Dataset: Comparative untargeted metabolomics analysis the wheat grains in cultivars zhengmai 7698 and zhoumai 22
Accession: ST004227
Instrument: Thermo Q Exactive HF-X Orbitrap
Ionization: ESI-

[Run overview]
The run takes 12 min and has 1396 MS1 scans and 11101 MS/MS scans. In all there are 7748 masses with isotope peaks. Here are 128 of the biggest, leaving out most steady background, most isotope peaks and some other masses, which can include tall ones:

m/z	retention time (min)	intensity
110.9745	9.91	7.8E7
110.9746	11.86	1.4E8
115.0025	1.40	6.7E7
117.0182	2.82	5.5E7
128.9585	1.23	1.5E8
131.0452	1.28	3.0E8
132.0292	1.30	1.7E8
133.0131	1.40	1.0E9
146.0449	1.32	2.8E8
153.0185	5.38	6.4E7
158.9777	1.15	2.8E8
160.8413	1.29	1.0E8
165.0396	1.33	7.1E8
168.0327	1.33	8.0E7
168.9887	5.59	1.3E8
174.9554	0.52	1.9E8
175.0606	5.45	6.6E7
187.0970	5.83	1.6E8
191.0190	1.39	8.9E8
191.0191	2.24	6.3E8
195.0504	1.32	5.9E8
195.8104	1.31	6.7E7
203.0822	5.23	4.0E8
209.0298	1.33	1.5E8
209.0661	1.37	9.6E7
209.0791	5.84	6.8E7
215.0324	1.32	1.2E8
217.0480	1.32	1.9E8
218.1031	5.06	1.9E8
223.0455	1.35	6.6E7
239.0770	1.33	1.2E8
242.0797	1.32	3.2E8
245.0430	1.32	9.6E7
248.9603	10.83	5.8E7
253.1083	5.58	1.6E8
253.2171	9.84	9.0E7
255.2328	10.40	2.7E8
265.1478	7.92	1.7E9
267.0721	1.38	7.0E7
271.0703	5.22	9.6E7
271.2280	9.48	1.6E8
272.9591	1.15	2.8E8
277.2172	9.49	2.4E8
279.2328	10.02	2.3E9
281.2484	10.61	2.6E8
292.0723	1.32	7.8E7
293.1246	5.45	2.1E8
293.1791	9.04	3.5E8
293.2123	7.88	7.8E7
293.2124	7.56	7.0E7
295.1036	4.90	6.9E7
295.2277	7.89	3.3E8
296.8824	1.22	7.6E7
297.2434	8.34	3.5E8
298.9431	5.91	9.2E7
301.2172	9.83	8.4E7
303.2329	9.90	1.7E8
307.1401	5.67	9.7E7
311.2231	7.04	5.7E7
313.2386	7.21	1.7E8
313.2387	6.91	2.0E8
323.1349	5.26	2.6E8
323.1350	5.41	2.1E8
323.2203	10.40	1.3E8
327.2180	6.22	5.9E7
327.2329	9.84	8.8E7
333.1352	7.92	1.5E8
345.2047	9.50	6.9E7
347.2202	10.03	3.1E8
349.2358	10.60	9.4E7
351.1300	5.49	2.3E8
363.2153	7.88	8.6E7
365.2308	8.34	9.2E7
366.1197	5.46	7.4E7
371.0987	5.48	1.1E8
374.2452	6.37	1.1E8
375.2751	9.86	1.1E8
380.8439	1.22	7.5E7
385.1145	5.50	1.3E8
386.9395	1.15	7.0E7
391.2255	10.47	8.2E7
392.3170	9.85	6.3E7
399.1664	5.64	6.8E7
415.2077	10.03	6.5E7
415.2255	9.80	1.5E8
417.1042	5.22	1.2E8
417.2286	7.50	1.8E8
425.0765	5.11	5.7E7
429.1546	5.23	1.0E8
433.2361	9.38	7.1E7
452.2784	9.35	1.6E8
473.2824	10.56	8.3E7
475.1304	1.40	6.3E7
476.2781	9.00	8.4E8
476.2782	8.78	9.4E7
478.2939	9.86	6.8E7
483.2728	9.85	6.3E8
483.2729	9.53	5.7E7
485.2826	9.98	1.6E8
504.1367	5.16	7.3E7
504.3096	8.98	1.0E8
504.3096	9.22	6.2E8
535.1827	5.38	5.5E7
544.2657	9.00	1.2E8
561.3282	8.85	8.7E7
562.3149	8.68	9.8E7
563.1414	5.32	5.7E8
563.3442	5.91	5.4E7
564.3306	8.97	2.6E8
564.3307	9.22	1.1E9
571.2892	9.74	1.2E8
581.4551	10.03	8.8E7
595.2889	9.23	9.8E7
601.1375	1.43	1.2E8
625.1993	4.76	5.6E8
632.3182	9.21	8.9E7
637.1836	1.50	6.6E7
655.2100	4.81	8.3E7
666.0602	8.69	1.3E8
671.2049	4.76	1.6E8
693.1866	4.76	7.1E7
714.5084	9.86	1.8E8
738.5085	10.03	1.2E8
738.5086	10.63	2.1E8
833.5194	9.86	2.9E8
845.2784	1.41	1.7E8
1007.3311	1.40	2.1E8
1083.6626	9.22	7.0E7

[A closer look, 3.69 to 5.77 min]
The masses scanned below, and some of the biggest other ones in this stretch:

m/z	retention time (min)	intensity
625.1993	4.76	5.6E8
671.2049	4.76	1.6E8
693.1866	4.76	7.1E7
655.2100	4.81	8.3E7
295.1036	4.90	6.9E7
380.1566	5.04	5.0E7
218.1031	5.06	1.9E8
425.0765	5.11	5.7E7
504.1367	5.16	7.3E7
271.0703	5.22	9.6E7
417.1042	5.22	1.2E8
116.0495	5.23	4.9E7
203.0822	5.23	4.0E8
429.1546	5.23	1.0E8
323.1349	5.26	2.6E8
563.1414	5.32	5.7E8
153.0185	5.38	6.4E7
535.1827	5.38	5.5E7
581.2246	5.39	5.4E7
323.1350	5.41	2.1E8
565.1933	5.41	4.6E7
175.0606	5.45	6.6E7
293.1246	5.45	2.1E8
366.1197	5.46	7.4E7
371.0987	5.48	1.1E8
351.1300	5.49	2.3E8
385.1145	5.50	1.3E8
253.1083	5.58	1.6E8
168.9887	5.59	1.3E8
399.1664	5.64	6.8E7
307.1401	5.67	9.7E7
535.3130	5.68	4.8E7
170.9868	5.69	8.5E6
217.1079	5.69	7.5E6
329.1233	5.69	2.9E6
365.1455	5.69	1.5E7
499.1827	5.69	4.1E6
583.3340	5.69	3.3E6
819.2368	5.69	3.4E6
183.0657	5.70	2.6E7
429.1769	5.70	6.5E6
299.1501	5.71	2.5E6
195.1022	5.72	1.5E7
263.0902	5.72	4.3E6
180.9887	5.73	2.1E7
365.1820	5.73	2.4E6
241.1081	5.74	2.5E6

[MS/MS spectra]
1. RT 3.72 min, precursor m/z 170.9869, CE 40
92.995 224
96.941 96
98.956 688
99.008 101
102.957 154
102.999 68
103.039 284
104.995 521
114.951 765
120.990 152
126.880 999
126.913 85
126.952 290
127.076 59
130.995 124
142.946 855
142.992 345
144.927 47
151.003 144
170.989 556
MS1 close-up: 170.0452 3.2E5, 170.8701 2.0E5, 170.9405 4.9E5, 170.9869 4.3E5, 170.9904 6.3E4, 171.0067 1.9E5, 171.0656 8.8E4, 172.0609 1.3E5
Mass differences fit CO to 142.992. Formula: undetermined. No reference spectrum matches. The spectrum may be mixed.

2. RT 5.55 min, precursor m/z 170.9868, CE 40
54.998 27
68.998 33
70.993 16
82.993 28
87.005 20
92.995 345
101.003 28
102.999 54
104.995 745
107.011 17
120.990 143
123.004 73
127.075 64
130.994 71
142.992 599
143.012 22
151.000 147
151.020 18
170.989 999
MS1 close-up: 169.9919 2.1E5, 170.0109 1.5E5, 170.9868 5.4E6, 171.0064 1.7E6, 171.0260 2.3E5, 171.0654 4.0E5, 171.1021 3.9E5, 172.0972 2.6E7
Mass differences fit CO to 142.992. Formula: undetermined. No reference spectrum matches.

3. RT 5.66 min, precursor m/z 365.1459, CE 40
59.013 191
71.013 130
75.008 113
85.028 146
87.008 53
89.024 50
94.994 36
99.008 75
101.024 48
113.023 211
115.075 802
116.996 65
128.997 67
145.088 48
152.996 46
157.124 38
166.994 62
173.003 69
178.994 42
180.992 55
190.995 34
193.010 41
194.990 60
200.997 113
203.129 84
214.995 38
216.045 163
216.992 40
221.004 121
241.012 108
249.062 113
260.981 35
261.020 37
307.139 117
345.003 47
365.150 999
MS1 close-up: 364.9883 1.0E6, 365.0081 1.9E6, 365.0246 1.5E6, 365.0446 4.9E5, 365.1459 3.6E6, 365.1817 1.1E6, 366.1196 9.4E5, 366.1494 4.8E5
Formula: undetermined. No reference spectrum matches. The spectrum may be mixed.

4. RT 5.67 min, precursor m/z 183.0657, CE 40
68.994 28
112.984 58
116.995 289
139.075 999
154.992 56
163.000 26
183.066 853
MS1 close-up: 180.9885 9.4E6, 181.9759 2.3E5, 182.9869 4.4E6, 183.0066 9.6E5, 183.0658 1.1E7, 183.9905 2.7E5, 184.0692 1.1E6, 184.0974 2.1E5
Mass differences fit CO2 to 139.075. Candidate ion formulas, none certain: C9H11O4- 0.71. Top candidate: [M-H]- of C9H12O4. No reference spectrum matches.

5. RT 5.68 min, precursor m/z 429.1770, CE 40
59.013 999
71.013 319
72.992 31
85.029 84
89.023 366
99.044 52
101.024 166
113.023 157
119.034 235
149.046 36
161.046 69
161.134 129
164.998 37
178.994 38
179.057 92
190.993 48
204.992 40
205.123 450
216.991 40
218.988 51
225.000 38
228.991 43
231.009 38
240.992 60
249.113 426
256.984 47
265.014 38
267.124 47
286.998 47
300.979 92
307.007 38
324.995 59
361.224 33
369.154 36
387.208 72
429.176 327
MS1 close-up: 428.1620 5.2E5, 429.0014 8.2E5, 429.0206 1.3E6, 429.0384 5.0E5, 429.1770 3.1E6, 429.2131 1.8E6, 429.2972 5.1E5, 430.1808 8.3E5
Ion formula probably C20H29O10-. This scan alone may not settle the call. The spectrum may be mixed.
Ranked candidates for C20H30O10 [M-H]-: CC(C=CC(=O)O)=CC=CCC(OC1OC(CO)C(O)C(O)C1O)C(C)CC(=O)O, p=11%; not listed, p=89%
Assigned peaks: 429.176 C20H29O10- precursor; 205.123 C13H17O2-; 119.034 C4H7O4-; 113.023 C5H5O3-; 101.024 C4H5O3-; 99.044 C5H7O2-; 89.023 C3H5O3-; 85.029 C4H5O2-; 71.013 C3H3O2-; 59.013 C2H3O2-

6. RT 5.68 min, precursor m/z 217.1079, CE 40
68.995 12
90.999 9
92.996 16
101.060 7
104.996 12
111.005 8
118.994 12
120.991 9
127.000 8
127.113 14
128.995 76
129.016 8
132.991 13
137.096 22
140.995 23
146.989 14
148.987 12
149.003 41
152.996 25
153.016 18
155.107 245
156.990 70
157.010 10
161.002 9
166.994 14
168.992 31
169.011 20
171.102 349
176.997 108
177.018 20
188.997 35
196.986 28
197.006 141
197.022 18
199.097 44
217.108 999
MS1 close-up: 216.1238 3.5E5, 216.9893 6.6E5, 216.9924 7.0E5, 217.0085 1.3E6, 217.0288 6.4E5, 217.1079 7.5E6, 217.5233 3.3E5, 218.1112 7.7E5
Composition C10H17O5-; not identified further.
Assigned peaks: 217.108 C10H17O5- precursor; 199.097 C10H15O4- (H2O lost); 171.102 C9H15O3- (CH2O2 lost); 155.107 C9H15O2- (CH2O3 lost); 137.096 C9H13O- (CH4O4 lost)

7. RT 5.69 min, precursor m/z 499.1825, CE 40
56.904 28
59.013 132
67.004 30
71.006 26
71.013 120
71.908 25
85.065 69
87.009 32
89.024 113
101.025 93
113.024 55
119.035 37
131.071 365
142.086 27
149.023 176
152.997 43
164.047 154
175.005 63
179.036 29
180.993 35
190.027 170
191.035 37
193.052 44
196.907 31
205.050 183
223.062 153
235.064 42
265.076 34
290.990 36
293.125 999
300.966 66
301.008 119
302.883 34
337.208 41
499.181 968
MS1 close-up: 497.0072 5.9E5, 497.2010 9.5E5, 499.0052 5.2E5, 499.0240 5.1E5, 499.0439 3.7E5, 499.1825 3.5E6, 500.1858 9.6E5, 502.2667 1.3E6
Formula: undetermined. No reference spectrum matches.

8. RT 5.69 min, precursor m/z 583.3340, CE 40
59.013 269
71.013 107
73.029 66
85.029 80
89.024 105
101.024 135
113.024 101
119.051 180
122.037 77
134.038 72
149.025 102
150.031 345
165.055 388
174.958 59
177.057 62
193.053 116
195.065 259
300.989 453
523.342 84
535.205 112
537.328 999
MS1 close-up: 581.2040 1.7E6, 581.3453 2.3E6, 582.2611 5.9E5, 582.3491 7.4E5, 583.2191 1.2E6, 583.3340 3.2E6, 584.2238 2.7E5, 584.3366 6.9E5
Composition C27H51O13-; not identified further.

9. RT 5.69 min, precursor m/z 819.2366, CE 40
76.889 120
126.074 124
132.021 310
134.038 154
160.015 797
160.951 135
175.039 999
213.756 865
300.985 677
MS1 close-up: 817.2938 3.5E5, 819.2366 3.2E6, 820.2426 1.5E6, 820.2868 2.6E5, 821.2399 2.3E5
Likely formula C38H44O20 ([M-H]-, ion C38H43O20-).
Ranked candidates for C38H44O20 [M-H]-: COc1cc(C=CC(=O)OCC2OC(COC(C)=O)(OC3OC(COC(C)=O)C(O)C(O)C3OC(C)=O)C(OC(=O)C=Cc3ccc(O)c(OC)c3)C2O)ccc1O, p=8%; Smiglaside C (Not validated), COc1cc(C=CC(=O)OCC2OC(CO)(OC3OC(COC(C)=O)C(OC(C)=O)C(O)C3OC(C)=O)C(OC(=O)C=Cc3ccc(O)c(OC)c3)C2O)ccc1O, p=5%; COc1cc(C=CC(=O)OCC2OC(CO)(OC3OC(COC(C)=O)C(O)C(OC(C)=O)C3OC(C)=O)C(OC(=O)C=Cc3ccc(O)c(OC)c3)C2O)ccc1O (in silico), p=4%; not listed, p=83%
Assigned peaks: 175.039 C10H7O3-

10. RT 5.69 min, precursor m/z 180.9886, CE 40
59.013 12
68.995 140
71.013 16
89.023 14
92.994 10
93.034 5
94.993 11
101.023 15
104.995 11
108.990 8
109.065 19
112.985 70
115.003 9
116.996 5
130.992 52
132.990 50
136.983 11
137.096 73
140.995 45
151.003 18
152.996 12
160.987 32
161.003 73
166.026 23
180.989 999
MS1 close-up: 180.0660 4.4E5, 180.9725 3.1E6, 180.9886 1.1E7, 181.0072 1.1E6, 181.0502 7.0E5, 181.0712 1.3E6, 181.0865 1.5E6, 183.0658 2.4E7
Ion formula probably C4F7-. Another ion of the same compound would help confirm this.

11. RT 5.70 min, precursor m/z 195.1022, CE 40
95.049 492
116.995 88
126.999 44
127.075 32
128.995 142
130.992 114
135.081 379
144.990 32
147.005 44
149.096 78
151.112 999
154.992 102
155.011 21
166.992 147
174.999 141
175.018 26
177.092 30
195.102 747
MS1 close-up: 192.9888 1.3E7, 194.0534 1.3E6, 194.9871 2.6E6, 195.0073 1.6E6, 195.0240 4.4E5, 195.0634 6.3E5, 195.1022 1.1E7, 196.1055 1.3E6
Ion formula probably C11H15O3-.
Assigned peaks: 195.102 C11H15O3- precursor; 151.112 C10H15O- (CO2 lost); 149.096 C10H13O- (CH2O2 lost); 135.081 C9H11O- (C2H4O2 lost); 95.049 C6H7O- (C5H8O2 lost)

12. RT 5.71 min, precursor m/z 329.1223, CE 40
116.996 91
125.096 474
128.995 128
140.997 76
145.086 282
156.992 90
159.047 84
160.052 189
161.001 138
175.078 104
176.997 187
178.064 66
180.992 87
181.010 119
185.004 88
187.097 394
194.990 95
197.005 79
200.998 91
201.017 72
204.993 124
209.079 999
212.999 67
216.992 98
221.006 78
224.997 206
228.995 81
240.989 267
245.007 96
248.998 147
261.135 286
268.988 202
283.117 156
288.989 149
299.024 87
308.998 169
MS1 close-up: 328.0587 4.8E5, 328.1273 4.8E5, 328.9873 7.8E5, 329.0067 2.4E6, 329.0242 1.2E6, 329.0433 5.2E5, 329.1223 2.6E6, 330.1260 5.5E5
Composition C13H22NaO8-; not identified further. Another ion of the same compound would help confirm this. The spectrum may be mixed.

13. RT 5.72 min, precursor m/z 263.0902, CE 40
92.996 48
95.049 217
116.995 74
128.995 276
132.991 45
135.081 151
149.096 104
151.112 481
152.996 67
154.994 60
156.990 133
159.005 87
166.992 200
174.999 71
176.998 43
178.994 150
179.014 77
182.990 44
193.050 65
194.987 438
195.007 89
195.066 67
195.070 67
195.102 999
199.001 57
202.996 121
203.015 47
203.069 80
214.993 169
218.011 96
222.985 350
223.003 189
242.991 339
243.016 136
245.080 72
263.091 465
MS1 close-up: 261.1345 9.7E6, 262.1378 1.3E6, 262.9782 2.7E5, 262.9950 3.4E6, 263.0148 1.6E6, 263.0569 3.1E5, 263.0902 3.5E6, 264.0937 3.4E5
Comes out with scan 11, and the two masses fit one molecule, C11H16O3, as [M-H]- there and [M-H+HCOONa]- here. Without that clue: Ion formula probably C14H15O5-. The spectrum may be mixed.

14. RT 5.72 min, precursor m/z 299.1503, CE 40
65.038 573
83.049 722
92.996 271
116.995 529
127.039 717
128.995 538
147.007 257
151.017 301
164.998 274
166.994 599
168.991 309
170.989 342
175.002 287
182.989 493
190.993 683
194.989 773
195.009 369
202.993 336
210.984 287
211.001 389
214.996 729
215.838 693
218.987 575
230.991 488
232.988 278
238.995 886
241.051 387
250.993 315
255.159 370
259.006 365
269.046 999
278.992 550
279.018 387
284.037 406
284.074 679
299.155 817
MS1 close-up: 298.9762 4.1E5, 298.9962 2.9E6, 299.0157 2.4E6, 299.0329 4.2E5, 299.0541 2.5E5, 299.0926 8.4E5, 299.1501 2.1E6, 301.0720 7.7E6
Ion formula probably C15H23O6-. Another ion of the same compound would help confirm this. Some main peaks are unassigned, so the spectrum may be mixed. The spectrum may be mixed.

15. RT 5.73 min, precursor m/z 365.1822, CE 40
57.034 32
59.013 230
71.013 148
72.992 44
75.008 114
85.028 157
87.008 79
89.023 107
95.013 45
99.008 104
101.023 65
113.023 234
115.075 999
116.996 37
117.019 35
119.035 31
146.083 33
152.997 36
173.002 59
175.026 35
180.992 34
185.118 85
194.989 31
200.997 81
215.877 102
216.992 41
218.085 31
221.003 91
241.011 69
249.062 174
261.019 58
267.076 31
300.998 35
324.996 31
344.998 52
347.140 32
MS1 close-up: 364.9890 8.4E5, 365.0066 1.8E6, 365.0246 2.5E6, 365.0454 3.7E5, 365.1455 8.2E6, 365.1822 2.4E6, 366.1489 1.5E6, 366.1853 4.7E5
Ion formula probably C16H29O9-. The spectrum may be mixed.
Assigned peaks: 185.118 C10H17O3- (C6H12O6 lost); 115.075 C6H11O2-; 113.023 C5H5O3-; 101.023 C4H5O3-; 99.008 C4H3O3-; 95.013 C5H3O2-; 89.023 C3H5O3-; 87.008 C3H3O3-; 85.028 C4H5O2-; 75.008 C2H3O3-; 72.992 C2HO3-; 71.013 C3H3O2-; 59.013 C2H3O2-

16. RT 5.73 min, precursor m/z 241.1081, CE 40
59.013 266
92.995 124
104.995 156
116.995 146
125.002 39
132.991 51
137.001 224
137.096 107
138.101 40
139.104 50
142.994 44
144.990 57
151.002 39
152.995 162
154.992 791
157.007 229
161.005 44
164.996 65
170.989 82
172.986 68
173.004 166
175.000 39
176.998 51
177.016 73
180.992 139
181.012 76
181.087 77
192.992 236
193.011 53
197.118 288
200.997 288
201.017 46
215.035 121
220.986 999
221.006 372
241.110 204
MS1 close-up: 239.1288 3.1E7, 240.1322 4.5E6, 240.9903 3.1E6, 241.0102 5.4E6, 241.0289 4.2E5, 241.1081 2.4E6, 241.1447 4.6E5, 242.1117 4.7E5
Appears at about the same time as scan 11, and the two masses fit one molecule, C11H16O3, as [M-H]- there and [M+HCOO]- here. So this ion is probably C12H17O5-.

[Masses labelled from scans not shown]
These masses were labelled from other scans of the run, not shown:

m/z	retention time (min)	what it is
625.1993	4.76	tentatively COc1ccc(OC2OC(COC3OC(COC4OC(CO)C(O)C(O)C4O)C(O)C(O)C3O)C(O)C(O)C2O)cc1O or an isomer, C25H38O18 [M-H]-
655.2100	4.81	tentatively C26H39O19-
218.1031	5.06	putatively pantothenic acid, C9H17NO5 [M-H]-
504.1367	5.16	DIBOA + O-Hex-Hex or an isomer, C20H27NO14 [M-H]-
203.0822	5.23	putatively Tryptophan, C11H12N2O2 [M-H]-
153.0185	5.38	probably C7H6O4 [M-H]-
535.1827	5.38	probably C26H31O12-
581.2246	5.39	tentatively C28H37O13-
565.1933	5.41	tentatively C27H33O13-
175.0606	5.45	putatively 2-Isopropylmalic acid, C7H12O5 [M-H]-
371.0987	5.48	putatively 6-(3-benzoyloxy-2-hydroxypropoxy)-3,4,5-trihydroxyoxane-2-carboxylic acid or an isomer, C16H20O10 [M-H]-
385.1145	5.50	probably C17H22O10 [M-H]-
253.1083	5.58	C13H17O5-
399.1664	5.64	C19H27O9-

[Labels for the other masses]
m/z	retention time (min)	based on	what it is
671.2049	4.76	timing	probably [M+HCOO]- of the molecule that gives 625.1993 (C25H38O18)
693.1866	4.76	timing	probably [M-H+HCOONa]- of the molecule that gives 625.1993 (C25H38O18)
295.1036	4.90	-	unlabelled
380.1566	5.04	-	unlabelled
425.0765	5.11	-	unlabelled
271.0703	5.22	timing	probably [M-H+HCOONa]- of the molecule that gives 203.0822 (putatively Tryptophan)
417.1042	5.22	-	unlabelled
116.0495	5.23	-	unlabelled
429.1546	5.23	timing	probably [2M+Na-2H]- of the molecule that gives 203.0822 (putatively Tryptophan)
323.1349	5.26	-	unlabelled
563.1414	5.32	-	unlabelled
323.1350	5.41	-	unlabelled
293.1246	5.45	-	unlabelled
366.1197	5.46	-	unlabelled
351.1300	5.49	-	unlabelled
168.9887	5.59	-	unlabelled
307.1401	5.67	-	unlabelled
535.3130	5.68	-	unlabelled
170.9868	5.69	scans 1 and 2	unlabelled
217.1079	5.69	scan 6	C10H17O5-
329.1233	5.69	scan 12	probably C13H22NaO8- (the spectrum may be mixed)
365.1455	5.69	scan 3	unlabelled
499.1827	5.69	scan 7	unlabelled
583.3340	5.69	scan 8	probably C27H51O13-
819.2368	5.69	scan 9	probably C38H44O20 [M-H]-
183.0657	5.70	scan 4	unlabelled
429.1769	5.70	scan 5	tentatively C20H29O10- (the spectrum may be mixed)
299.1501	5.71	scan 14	tentatively C15H23O6- (the spectrum may be mixed)
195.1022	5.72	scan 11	tentatively C11H15O3-, which with 241.1081 and 263.0902 fits [M-H]- of C11H16O3
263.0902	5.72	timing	probably [M-H+HCOONa]- of the molecule that gives 195.1022 (tentatively C11H16O3)
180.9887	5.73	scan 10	tentatively C4F7-
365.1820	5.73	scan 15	tentatively C16H29O9- (the spectrum may be mixed)
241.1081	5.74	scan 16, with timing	probably [M+HCOO]- of the molecule that gives 195.1022 (tentatively C11H16O3)

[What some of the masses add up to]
- At 4.76 min, 3 masses probably come from one molecule, tentatively COc1ccc(OC2OC(COC3OC(COC4OC(CO)C(O)C(O)C4O)C(O)C(O)C3O)C(O)C(O)C2O)cc1O or an isomer (C25H38O18): 625.1993 [M-H]-, 671.2049 [M+HCOO]- and 693.1866 [M-H+HCOONa]-.
- At 5.23 min, 3 masses probably come from one molecule, putatively Tryptophan (C11H12N2O2): 203.0822 [M-H]-, 271.0703 [M-H+HCOONa]- and 429.1546 [2M+Na-2H]-.
- At 5.72 min, 3 masses probably come from one molecule, C11H16O3: 195.1022 [M-H]-, 241.1081 [M+HCOO]- and 263.0902 [M-H+HCOONa]-.